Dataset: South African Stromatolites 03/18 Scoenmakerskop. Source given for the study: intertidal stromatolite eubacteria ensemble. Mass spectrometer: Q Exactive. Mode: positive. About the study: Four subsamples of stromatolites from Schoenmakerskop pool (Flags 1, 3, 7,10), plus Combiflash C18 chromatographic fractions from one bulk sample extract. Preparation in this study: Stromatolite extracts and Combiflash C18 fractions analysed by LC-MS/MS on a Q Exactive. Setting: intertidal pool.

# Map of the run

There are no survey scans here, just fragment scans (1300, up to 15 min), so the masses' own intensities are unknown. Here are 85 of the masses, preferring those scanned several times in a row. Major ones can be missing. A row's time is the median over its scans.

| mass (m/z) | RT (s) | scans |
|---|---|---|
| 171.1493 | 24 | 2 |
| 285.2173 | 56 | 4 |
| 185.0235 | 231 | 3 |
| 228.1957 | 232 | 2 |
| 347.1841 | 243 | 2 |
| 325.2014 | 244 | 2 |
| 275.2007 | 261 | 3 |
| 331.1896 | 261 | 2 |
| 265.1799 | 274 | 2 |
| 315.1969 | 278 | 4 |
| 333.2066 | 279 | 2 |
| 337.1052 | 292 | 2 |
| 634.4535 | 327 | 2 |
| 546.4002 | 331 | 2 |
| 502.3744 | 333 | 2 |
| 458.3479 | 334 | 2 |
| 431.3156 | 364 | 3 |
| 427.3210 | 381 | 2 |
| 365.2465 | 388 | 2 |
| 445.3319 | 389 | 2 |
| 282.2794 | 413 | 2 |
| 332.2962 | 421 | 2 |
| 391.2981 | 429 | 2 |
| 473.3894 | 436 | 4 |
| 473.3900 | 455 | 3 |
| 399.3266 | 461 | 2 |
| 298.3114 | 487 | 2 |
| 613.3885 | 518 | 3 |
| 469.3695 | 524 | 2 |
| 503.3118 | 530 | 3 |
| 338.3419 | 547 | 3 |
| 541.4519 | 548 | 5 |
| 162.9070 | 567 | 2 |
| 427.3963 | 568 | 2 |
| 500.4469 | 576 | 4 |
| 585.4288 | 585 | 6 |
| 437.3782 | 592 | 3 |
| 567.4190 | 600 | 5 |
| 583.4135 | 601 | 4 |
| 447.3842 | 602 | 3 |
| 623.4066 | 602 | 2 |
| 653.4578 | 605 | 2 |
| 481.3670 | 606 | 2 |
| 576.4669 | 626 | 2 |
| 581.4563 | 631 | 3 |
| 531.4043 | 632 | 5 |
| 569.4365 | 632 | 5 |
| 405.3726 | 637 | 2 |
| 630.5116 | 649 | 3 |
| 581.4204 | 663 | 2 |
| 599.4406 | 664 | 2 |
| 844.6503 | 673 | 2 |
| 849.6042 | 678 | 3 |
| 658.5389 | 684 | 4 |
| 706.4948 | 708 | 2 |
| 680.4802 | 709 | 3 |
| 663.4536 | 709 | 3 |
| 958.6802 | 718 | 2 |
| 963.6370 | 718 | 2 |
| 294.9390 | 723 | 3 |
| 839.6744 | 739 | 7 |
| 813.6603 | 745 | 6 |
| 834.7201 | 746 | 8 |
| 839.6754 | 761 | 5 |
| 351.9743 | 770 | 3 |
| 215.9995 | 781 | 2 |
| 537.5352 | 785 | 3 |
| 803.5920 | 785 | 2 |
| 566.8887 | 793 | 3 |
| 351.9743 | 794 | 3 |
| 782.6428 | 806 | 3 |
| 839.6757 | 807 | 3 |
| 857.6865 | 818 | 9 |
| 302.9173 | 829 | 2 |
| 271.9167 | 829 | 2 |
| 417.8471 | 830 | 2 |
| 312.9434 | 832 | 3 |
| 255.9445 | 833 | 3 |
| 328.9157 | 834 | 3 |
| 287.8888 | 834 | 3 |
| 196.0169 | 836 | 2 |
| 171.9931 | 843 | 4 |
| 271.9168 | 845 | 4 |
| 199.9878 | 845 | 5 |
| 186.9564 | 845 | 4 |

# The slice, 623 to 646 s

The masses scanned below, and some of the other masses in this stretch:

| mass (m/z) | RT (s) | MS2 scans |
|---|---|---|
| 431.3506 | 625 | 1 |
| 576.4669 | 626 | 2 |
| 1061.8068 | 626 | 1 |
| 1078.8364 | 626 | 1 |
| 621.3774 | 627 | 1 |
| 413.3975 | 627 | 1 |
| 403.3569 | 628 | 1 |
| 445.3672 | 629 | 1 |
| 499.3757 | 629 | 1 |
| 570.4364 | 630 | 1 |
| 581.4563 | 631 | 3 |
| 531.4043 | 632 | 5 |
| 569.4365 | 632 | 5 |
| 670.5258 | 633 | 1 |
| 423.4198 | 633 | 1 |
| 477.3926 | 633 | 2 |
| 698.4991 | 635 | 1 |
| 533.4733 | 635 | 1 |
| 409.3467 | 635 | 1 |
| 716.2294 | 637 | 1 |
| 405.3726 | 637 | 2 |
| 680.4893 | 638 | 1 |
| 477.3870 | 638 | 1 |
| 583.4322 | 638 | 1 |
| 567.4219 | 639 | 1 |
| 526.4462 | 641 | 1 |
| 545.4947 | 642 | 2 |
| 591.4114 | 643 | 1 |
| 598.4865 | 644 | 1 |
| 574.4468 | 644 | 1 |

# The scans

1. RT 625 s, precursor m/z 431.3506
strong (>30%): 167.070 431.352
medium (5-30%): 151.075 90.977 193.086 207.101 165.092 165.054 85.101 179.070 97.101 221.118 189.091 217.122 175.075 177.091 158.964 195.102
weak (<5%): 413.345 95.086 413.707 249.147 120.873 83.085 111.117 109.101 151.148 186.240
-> Best ion formula, uncertain: C28H47O3+. (p = 0.78).
Candidates for C28H46O3 [M+H]+, with the chance of each:
  CC(=CCC1=C(O)C(C)=C(C)C(=O)C1=O)CCCC(C)CCCC(C)CCCC(C)C, p=0.14
  CC1=C(C)C2=C(CCC(C)(CCCC(C)CCCC(C)CCCC(C)C)O2)C(=O)C1=O, p=0.12
  not listed, p=0.74

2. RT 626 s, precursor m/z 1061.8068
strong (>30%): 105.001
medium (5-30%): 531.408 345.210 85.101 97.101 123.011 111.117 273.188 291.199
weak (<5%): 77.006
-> Best ion formula, uncertain: C60H117O10S2+. (p = 0.58)

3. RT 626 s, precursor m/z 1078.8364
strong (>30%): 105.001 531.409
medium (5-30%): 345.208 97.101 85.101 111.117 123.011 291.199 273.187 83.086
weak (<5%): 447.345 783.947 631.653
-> C60H120NO10S2+; most likely C30H58O5S as [2M+NH4]+. No structure assigned. Another ion of the same compound would help confirm this. (p = 0.93)

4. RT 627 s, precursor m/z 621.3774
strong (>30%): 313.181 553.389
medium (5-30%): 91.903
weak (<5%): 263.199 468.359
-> Tentative formulas, best first: C36H54NaO7+, score 0.28. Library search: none.

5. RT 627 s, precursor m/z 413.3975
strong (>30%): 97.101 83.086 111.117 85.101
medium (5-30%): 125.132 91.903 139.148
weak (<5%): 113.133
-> C26H53O3+; most likely C26H52O3 as [M+H]+. No structure assigned. (p = 0.92)

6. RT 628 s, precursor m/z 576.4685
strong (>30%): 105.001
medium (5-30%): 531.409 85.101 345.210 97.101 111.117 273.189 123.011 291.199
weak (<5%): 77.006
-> C32H66NO5S+; most likely C32H62O5S as [M+NH4]+. No structure assigned. (p = 0.94) Likely class: Carboxylic acids and derivatives.

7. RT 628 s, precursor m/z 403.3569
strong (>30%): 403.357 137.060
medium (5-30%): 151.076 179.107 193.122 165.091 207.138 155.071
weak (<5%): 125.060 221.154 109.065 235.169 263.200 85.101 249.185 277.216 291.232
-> The ion is C27H47O2+. (p = 1.00)

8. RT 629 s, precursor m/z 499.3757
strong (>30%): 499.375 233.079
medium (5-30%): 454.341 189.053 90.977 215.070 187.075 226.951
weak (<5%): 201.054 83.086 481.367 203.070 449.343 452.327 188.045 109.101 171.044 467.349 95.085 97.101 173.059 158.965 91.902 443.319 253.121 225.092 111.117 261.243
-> Best ion formula, uncertain: C30H52NaO4+. (p = 0.84)

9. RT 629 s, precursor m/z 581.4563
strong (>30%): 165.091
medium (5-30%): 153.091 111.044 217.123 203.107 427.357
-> By mass alone: 111.044 C6H7O2+. Tentative formulas, best first: C38H61O4+, score 0.84. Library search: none.

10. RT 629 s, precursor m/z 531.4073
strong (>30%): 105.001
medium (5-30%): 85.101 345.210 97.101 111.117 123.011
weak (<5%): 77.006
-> The ion is C30H59O5S+. (p = 1.00)

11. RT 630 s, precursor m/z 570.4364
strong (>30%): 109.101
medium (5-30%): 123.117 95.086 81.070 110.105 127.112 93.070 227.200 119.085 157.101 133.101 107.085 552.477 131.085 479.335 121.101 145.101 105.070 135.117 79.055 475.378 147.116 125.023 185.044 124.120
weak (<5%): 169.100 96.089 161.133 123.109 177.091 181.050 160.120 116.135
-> Best ion formula, uncertain: C40H57O2+. The selected precursor is its M+1 isotope peak. (p = 0.60)

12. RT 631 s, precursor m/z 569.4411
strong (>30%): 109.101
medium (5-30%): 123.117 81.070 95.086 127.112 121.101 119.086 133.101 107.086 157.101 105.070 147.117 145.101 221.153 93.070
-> By mass alone: 123.117 C9H15+, 121.101 C9H13+, 109.101 C8H13+, 95.086 C7H11+, 81.070 C6H9+. Tentative formulas, best first: C33H61O7+, score 0.85. Top candidate: [M+H]+ of C33H60O7. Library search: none.

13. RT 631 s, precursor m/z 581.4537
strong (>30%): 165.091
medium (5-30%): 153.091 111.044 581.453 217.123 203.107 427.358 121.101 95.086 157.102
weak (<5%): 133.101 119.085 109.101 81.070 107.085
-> By mass alone: 157.102 C12H13+, 121.101 C9H13+, 95.086 C7H11+. No formula scored well. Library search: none.

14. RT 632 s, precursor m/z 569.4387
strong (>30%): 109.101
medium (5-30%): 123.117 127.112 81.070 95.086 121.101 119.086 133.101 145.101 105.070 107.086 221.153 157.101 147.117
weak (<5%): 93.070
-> The ion is C40H57O2+. (p = 0.98) Likely class: Prenol lipids. This scan alone may not settle the call.

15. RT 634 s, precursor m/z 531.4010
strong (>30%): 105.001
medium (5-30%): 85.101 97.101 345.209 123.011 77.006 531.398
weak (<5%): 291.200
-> Best ion formula, uncertain: C31H56NaO5+. Another ion of the same compound would help confirm this.

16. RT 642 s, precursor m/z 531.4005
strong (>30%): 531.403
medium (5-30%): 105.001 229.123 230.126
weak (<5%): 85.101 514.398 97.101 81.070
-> By mass alone: 97.101 C7H13+, 85.101 C6H13+, 81.070 C6H9+. No formula scored well. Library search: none.

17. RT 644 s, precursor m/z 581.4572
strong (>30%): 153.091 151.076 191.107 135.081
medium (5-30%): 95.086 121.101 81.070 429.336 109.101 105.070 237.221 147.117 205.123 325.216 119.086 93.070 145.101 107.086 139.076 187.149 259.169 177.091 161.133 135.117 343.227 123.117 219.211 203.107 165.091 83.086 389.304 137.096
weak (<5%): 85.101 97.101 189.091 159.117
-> Best ion formula, uncertain: C38H61O4+. (p = 0.75)

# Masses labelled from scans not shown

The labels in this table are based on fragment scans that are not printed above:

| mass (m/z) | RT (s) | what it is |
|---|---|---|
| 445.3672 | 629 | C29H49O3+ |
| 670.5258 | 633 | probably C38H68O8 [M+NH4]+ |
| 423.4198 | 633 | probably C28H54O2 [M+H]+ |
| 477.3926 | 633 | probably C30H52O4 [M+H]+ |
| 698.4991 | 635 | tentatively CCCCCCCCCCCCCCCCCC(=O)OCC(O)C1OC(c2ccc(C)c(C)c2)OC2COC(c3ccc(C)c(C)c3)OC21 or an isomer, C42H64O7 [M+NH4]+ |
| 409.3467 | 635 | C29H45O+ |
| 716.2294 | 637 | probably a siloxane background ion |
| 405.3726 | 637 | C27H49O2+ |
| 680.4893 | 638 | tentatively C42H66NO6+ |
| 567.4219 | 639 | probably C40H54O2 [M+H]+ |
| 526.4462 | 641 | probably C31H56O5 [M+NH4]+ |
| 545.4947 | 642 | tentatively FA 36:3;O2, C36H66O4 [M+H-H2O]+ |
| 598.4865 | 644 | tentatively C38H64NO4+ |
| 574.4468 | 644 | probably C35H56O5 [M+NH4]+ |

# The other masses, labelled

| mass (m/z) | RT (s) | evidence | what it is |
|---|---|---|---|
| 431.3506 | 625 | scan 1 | tentatively C28H47O3+ |
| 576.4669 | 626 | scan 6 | probably C32H62O5S [M+NH4]+ |
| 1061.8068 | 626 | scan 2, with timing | probably [2M+H]+ of the molecule that gives 1078.8364 (C30H58O5S) |
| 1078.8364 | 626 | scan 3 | probably C30H58O5S [2M+NH4]+ |
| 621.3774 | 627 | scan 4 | unknown |
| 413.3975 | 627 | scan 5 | probably C26H52O3 [M+H]+ |
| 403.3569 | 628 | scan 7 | C27H47O2+ |
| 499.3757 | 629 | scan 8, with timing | probably [M+Na]+ of the molecule that gives 477.3926 (C30H52O4) |
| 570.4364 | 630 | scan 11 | perhaps an isotope peak of C40H57O2+ |
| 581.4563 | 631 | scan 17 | tentatively C38H61O4+ |
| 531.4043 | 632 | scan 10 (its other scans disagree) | C30H59O5S+ |
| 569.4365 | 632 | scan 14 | probably C40H57O2+ |
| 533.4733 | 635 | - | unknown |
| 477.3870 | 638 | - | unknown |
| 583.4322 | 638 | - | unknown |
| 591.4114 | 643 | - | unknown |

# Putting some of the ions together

- At 626 s, 2 masses probably come from one molecule, C30H58O5S: 1078.8364 [2M+NH4]+ and 1061.8068 [2M+H]+.
- At 633 s, 2 masses probably come from one molecule, C30H52O4: 477.3926 [M+H]+ and 499.3757 [M+Na]+.